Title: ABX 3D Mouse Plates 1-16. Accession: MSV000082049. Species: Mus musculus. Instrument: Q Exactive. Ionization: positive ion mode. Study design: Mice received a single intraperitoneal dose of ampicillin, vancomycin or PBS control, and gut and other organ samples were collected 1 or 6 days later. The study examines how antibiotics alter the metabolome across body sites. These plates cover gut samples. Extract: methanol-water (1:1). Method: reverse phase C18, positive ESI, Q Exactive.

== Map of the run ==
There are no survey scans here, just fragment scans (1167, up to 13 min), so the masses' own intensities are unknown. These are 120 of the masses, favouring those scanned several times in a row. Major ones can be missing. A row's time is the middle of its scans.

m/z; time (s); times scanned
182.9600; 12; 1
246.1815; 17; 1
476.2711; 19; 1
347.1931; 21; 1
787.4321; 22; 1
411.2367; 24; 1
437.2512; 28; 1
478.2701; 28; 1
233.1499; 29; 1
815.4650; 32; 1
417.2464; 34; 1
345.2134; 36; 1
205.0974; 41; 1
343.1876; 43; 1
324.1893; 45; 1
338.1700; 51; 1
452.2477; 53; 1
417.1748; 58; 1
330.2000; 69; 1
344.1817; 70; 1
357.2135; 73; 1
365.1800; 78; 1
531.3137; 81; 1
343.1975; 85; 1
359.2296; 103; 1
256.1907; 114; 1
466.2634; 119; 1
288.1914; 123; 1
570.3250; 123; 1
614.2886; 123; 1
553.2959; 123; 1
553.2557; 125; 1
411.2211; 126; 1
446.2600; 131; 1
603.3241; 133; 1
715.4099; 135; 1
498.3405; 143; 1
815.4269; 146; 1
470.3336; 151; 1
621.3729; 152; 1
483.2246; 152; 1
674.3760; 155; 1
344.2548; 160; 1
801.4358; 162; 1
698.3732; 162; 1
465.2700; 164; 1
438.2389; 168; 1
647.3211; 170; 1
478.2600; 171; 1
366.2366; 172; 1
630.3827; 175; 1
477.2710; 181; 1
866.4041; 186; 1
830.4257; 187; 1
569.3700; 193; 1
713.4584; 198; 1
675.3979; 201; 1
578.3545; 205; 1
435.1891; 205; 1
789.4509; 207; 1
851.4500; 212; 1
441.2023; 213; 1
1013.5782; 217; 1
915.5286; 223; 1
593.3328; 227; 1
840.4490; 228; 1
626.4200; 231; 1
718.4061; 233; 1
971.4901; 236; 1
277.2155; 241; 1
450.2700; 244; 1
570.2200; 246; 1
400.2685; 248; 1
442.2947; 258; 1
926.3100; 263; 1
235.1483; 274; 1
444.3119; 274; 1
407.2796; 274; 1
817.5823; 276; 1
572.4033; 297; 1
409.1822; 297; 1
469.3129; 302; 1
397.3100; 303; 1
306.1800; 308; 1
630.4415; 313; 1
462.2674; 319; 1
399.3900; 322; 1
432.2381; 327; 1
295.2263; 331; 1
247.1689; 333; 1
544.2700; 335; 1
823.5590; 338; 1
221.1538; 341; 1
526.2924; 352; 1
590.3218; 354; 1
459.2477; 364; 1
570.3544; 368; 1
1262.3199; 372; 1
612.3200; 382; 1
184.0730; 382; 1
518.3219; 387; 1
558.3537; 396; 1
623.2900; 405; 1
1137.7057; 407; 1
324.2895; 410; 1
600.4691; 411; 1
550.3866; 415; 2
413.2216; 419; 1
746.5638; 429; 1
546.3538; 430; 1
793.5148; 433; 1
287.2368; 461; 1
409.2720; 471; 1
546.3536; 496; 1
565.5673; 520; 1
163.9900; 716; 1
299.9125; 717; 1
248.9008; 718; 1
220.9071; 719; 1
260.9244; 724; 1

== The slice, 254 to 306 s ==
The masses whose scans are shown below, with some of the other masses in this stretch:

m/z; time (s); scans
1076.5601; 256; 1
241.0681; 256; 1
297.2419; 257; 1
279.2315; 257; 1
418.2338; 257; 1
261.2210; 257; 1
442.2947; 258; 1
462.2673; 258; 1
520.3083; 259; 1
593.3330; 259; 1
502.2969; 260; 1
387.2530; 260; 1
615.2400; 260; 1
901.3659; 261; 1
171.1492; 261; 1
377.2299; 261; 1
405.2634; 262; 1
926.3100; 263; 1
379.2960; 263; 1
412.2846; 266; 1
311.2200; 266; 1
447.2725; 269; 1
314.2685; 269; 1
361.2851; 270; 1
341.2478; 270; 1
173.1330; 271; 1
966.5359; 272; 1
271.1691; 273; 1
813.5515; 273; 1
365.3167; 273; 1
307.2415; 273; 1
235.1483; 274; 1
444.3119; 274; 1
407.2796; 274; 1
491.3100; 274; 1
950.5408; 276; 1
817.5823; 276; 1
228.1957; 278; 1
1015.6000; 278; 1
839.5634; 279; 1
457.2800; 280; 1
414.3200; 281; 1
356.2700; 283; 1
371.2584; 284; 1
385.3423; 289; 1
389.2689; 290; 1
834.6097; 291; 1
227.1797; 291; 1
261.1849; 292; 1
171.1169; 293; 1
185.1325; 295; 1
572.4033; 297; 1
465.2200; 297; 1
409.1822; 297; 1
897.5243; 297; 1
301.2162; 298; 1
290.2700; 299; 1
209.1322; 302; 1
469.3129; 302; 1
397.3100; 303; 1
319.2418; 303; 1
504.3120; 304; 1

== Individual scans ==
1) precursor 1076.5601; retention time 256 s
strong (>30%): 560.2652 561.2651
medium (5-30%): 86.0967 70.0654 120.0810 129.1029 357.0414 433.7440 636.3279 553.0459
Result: Low-mass fragments fit 129.1029 C6H13N2O+, 120.0810 C8H10N+, 86.0967 C5H12N+, 70.0654 C4H8N+. No formula scored well. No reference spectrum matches.

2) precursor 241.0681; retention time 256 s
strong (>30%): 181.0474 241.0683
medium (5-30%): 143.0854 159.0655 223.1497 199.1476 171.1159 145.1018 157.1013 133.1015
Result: Tentatively triacetin, CC(=O)OCC(COC(C)=O)OC(C)=O (C9H14O6, [M+Na]+).

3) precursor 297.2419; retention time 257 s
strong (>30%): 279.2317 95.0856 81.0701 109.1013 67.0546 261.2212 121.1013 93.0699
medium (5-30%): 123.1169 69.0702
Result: The ion is C18H33O3+. (p = 1.00).
Peak assignments:
- 279.2317: C18H31O2+ (H2O lost)
- 261.2212: C18H29O+ (2 H2O lost)
- 123.1169: C9H15+
- 121.1013: C9H13+
- 109.1013: C8H13+
- 95.0856: C7H11+
- 93.0699: C7H9+
- 81.0701: C6H9+
- 69.0702: C5H9+
- 67.0546: C5H7+

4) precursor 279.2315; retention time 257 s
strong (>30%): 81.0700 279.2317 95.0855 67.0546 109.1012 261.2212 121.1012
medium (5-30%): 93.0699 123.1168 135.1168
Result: The ion is C18H31O2+. (p = 1.00). Class: Fatty Acyls.
Peak assignments:
- 279.2317: C18H31O2+ (precursor)
- 261.2212: C18H29O+ (H2O lost)
- 135.1168: C10H15+
- 123.1168: C9H15+
- 121.1012: C9H13+
- 109.1012: C8H13+
- 95.0855: C7H11+
- 93.0699: C7H9+
- 81.0700: C6H9+
- 67.0546: C5H7+

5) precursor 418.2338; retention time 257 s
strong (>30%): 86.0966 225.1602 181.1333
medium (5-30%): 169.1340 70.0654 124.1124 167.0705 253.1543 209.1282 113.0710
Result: Formula candidates: C22H32N3O5+ 0.57. Top candidate: [M+H]+ of C22H31N3O5. Under C22H32N3O5+: peaks explained: 253.1543 C13H21N2O3+, 225.1602 C12H21N2O2+, 209.1282 C11H17N2O2+, 181.1333 C10H17N2O+, 169.1340 C9H17N2O+, 167.0705 C9H11O3+, 124.1124 C8H14N+, 113.0710 C5H9N2O+, 86.0966 C5H12N+, 70.0654 C4H8N+. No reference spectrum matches.

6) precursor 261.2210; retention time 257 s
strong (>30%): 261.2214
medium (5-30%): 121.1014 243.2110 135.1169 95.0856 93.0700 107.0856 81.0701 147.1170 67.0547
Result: The ion is C18H29O+. (p = 1.00). Class: Fatty Acyls.
Peak assignments:
- 261.2214: C18H29O+ (precursor)
- 243.2110: C18H27+ (H2O lost)
- 147.1170: C11H15+
- 135.1169: C10H15+
- 121.1014: C9H13+
- 107.0856: C8H11+
- 95.0856: C7H11+
- 93.0700: C7H9+
- 81.0701: C6H9+
- 67.0547: C5H7+

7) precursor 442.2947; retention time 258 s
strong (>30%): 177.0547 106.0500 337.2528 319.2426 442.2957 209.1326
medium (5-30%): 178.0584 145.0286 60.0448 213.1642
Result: Ion C27H40NO4+, likely [M+H-2H2O]+ of C27H43NO6; structure open. (p = 0.71).
Peak assignments:
- 442.2957: C27H40NO4+ (precursor)
- 337.2528: C24H33O+
- 319.2426: C24H31+
- 213.1642: C16H21+
- 209.1326: C16H17+
- 177.0547: C10H9O3+
- 145.0286: C9H5O2+
- 106.0500: C3H8NO3+
- 60.0448: C2H6NO+

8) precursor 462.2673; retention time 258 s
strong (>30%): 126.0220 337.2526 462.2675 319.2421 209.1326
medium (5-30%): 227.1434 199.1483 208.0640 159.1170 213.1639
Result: Ion formula probably C26H40NO4S+. (p = 0.64).
Peak assignments:
- 462.2675: C26H40NO4S+ (precursor)
- 337.2526: C24H33O+
- 319.2421: C24H31+
- 227.1434: C16H19O+
- 213.1639: C16H21+
- 209.1326: C16H17+
- 208.0640: C7H14NO4S+
- 199.1483: C15H19+
- 159.1170: C12H15+
- 126.0220: C2H8NO3S+

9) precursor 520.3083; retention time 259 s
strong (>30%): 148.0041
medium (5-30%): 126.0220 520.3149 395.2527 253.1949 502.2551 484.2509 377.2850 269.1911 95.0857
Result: Ion formula probably C27H47NNaO5S+. This scan alone may not settle the call. (p = 0.67).
Peak assignments:
- 377.2850: C22H42NaOS+
- 253.1949: C19H25+
- 126.0220: C2H8NO3S+
- 95.0857: C7H11+

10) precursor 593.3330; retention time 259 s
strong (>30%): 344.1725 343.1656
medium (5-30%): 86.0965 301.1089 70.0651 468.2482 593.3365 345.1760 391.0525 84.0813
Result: Ion C33H45N4O6+, likely [M+H]+ of C33H44N4O6; structure open. (p = 0.71). Class: Tetrapyrroles and derivatives.
Ranked candidates for C33H44N4O6 [M+H]+:
- CCC1=C(C)C(Cc2[nH]c(C=C3N=C(CC4NC(=O)C(C)C4CC)C(C)=C3CCC(=O)O)c(CCC(=O)O)c2C)NC1=O (in silico), p=0.16
- other, p=0.84
Peak assignments:
- 593.3365: C33H45N4O6+ (precursor)
- 468.2482: C26H34N3O5+
- 344.1725: C19H24N2O4+•
- 343.1656: C19H23N2O4+
- 86.0965: C5H12N+
- 84.0813: C5H10N+
- 70.0651: C4H8N+

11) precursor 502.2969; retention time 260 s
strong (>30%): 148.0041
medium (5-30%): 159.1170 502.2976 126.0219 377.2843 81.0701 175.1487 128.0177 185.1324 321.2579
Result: Ion formula probably C27H45NNaO4S+. This ion alone may not settle the call. (p = 0.60).
Peak assignments:
- 502.2976: C27H45NNaO4S+ (precursor)
- 377.2843: C22H42NaOS+
- 185.1324: C14H17+
- 175.1487: C13H19+
- 159.1170: C12H15+
- 148.0041: C2H7NNaO3S+
- 126.0219: C2H8NO3S+
- 81.0701: C6H9+

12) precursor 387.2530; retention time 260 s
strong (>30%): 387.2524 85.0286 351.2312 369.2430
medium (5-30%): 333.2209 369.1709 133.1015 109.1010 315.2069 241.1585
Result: The ion is C24H35O4+. (p = 0.99). Class: Steroids and steroid derivatives.
Peak assignments:
- 387.2524: C24H35O4+ (precursor)
- 369.2430: C24H33O3+ (H2O lost)
- 351.2312: C24H31O2+ (2 H2O lost)
- 333.2209: C24H29O+ (3 H2O lost)
- 241.1585: C17H21O+
- 133.1015: C10H13+
- 109.1010: C8H13+
- 85.0286: C4H5O2+

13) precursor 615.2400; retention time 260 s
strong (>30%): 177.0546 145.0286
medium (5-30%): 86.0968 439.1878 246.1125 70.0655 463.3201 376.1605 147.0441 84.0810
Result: Formula candidates: C27H39N2O14+ 0.54. Under C27H39N2O14+: assigned product ions: 439.1878 C24H27N2O6+, 376.1605 C16H26NO9+, 246.1125 C14H16NO3+, 177.0546 C10H9O3+, 147.0441 C9H7O2+, 145.0286 C9H5O2+, 86.0968 C5H12N+, 84.0810 C5H10N+, 70.0655 C4H8N+. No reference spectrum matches.

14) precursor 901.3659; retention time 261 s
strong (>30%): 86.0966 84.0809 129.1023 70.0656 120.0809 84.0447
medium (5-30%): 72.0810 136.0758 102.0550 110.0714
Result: Ion formula probably C48H54N4NaO12+. This ion alone may not settle the call. (p = 0.71).
Peak assignments:
- 136.0758: C8H10NO+
- 129.1023: C6H13N2O+
- 120.0809: C8H10N+
- 110.0714: C5H8N3+
- 102.0550: C4H8NO2+
- 86.0966: C5H12N+
- 84.0809: C5H10N+
- 84.0447: C4H6NO+
- 72.0810: C4H10N+
- 70.0656: C4H8N+

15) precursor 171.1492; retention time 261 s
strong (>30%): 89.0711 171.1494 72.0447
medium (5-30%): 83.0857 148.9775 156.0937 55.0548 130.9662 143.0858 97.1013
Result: Tentatively 3-Cyclohexyl-1,1-dimethylurea, CN(C)C(=O)NC1CCCCC1 (C9H18N2O, [M+H]+). (p = 0.54).
Ranked candidates for C9H18N2O [M+H]+:
- 3-Cyclohexyl-1,1-dimethylurea, CN(C)C(=O)NC1CCCCC1, p=0.54
- other, p=0.46
Peak assignments:
- 171.1494: C9H19N2O+ (precursor)
- 97.1013: C7H13+ (C2H6N2O lost)
- 89.0711: C3H9N2O+ (C6H10 lost)
- 83.0857: C6H11+ (C3H8N2O lost)
- 72.0447: C3H6NO+ (C6H13N lost)
- 55.0548: C4H7+

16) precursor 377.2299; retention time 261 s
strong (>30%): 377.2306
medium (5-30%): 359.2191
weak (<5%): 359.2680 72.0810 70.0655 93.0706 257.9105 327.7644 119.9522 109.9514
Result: Precursor loses H2O to 359.2191. Low-mass fragments fit 93.0706 C7H9+, 72.0810 C4H10N+, 70.0655 C4H8N+. Formula candidates: C17H33N2O7+ 0.45. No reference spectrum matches.

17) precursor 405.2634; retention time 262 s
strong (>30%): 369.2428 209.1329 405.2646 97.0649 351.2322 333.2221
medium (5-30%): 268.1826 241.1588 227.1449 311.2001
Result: Tentatively 7alpha,12alpha-dihydroxy-3-oxochol-4-en-24-oate, CC(CCC(=O)O)C1CCC2C3C(O)CC4=CC(=O)CCC4(C)C3CC(O)C12C or a related isomer (C24H36O5, [M+H]+). (p = 0.51). Class: Steroids and steroid derivatives.
Ranked candidates for C24H36O5 [M+H]+:
- 7alpha,12alpha-dihydroxy-3-oxochol-4-en-24-oate, CC(CCC(=O)O)C1CCC2C3C(O)CC4=CC(=O)CCC4(C)C3CC(O)C12C, p=0.36
- 3alpha,12alpha-Dihydroxy-6-oxo-5beta-chol-7-en-24-oic Acid, CC(CCC(=O)O)C1CCC2C3=CC(=O)C4CC(O)CCC4(C)C3CC(O)C21C, p=0.12
- other, p=0.52
Peak assignments:
- 405.2646: C24H37O5+ (precursor)
- 369.2428: C24H33O3+ (2 H2O lost)
- 351.2322: C24H31O2+ (3 H2O lost)
- 333.2221: C24H29O+
- 311.2001: C21H27O2+
- 268.1826: C19H24O+•
- 241.1588: C17H21O+
- 209.1329: C16H17+
- 97.0649: C6H9O+

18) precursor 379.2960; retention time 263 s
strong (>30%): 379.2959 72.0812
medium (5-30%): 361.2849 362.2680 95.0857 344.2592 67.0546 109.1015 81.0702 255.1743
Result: Ion C22H39N2O3+, likely [M+H]+ of C22H38N2O3; structure open. (p = 0.84).
Peak assignments:
- 379.2959: C22H39N2O3+ (precursor)
- 362.2680: C22H36NO3+ (NH3 lost)
- 361.2849: C22H37N2O2+ (H2O lost)
- 344.2592: C22H34NO2+ (H2O + NH3 lost)
- 109.1015: C8H13+
- 95.0857: C7H11+
- 81.0702: C6H9+
- 72.0812: C4H10N+
- 67.0546: C5H7+

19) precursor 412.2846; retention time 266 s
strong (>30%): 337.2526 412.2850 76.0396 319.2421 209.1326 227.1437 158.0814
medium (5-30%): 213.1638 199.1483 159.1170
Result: The ion is C26H38NO3+. (p = 0.99). Class: Steroids and steroid derivatives.
Peak assignments:
- 412.2850: C26H38NO3+ (precursor)
- 337.2526: C24H33O+ (C2H5NO2 lost)
- 319.2421: C24H31+ (C2H7NO3 lost)
- 227.1437: C16H19O+
- 213.1638: C16H21+
- 209.1326: C16H17+
- 199.1483: C15H19+
- 159.1170: C12H15+
- 158.0814: C7H12NO3+
- 76.0396: C2H6NO2+

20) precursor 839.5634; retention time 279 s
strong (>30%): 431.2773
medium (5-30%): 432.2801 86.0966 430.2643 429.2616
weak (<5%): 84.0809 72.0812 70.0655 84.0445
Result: [2M+Na]+ of 6a,12a-Dihydroxylithocholic acid (C24H40O5); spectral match. CC(CCC(=O)O)C1CCC2C3CC(O)C4CC(O)CCC4(C)C3CC(O)C12C Ambiguous: CC(CC(O)C(=O)O)C1CCC2C3C(O)CC4CC(O)CCC4(C)C3CCC12C fits too. Belongs to Lipids and lipid-like molecules / Steroids and steroid derivatives.
Peak assignments:
- 431.2773: C24H40NaO5+
- 429.2616: C24H38NaO5+

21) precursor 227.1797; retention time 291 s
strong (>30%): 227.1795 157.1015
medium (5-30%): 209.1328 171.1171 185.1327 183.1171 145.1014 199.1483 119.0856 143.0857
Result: The ion is C17H23+. (p = 1.00).
Peak assignments:
- 227.1795: C17H23+ (precursor)
- 199.1483: C15H19+ (C2H4 lost)
- 185.1327: C14H17+ (C3H6 lost)
- 183.1171: C14H15+ (C3H8 lost)
- 171.1171: C13H15+ (C4H8 lost)
- 157.1015: C12H13+ (C5H10 lost)
- 145.1014: C11H13+ (C6H10 lost)
- 143.0857: C11H11+ (C6H12 lost)
- 119.0856: C9H11+

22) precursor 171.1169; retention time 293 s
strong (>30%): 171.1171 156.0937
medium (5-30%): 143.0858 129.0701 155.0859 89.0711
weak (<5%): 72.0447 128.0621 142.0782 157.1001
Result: The ion is C13H15+. (p = 0.98).
Peak assignments:
- 171.1171: C13H15+ (precursor)
- 156.0937: C12H12+•
- 155.0859: C12H11+ (CH4 lost)
- 143.0858: C11H11+ (C2H4 lost)
- 142.0782: C11H10+•
- 129.0701: C10H9+ (C3H6 lost)
- 128.0621: C10H8+•

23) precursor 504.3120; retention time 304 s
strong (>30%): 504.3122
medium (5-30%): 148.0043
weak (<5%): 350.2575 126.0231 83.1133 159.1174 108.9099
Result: Ion C27H47NNaO4S+, likely [M+Na]+ of C27H47NO4S; structure open. (p = 0.92). Class: Steroids and steroid derivatives. This ion alone may not settle the call.
Peak assignments:
- 504.3122: C27H47NNaO4S+ (precursor)
- 159.1174: C12H15+
- 148.0043: C2H7NNaO3S+
- 126.0231: C2H8NO3S+

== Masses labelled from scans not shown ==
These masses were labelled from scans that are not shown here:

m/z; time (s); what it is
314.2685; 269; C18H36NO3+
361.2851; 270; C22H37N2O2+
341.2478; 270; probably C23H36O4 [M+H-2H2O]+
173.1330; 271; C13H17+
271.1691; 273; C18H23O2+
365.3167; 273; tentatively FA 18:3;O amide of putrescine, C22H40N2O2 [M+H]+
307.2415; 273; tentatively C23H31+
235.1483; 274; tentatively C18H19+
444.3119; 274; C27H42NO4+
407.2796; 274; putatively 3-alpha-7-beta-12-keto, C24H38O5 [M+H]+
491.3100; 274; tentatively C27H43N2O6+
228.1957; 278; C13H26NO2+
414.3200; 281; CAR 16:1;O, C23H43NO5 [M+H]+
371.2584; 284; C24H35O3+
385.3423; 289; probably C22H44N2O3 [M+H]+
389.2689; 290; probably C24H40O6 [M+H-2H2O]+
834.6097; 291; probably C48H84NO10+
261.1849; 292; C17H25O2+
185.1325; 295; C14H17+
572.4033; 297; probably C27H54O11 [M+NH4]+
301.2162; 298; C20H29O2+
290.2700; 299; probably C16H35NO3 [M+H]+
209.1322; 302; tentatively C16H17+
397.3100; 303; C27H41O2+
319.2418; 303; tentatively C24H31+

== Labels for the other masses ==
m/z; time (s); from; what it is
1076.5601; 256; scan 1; not assigned
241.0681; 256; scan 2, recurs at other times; tentatively triacetin, C9H14O6 [M+Na]+ (perhaps background, or a peak's tail)
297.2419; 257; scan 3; C18H33O3+
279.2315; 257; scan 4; C18H31O2+
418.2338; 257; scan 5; not assigned
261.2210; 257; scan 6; C18H29O+
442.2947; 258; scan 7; probably C27H43NO6 [M+H-2H2O]+
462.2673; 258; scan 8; tentatively C26H40NO4S+
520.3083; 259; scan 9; tentatively C27H47NNaO5S+
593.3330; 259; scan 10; probably C33H44N4O6 [M+H]+
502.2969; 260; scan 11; tentatively C27H45NNaO4S+
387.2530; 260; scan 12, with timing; probably [M+H-H2O]+ of the molecule that gives 405.2634 (C24H36O5)
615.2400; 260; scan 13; not assigned
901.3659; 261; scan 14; tentatively C48H54N4NaO12+
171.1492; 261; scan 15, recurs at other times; tentatively 3-Cyclohexyl-1,1-dimethylurea, C9H18N2O [M+H]+ (perhaps background, or a peak's tail)
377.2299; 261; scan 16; not assigned
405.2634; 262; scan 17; tentatively 7alpha,12alpha-dihydroxy-3-oxochol-4-en-24-oate or an isomer, C24H36O5 [M+H]+
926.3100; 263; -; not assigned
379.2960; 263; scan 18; probably C22H38N2O3 [M+H]+
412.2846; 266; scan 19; C26H38NO3+
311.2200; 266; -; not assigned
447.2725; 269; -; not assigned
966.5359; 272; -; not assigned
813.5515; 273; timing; probably [2M+H]+ of the molecule that gives 407.2796 (putatively 3-alpha-7-beta-12-keto)
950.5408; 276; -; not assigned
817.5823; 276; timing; probably [2M+H]+ of the molecule that gives 839.5634 (putatively 6a,12a-Dihydroxylithocholic acid or an isomer)
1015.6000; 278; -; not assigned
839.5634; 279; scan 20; putatively 6a,12a-Dihydroxylithocholic acid or an isomer, C24H40O5 [2M+Na]+
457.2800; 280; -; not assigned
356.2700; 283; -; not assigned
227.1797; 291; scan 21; C17H23+
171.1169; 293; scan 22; C13H15+
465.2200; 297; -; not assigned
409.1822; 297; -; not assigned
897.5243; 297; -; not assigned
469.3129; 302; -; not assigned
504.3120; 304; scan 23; probably C27H47NO4S [M+Na]+

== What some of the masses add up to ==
- At 262 s, 2 masses probably come from one molecule, tentatively 7alpha,12alpha-dihydroxy-3-oxochol-4-en-24-oate or an isomer (C24H36O5): 405.2634 [M+H]+ and 387.2530 [M+H-H2O]+.
- At 274 s, 2 masses probably come from one molecule, putatively 3-alpha-7-beta-12-keto (C24H38O5): 407.2796 [M+H]+ and 813.5515 [2M+H]+.
- At 279 s, 2 masses probably come from one molecule, putatively 6a,12a-Dihydroxylithocholic acid or an isomer (C24H40O5): 839.5634 [2M+Na]+ and 817.5823 [2M+H]+.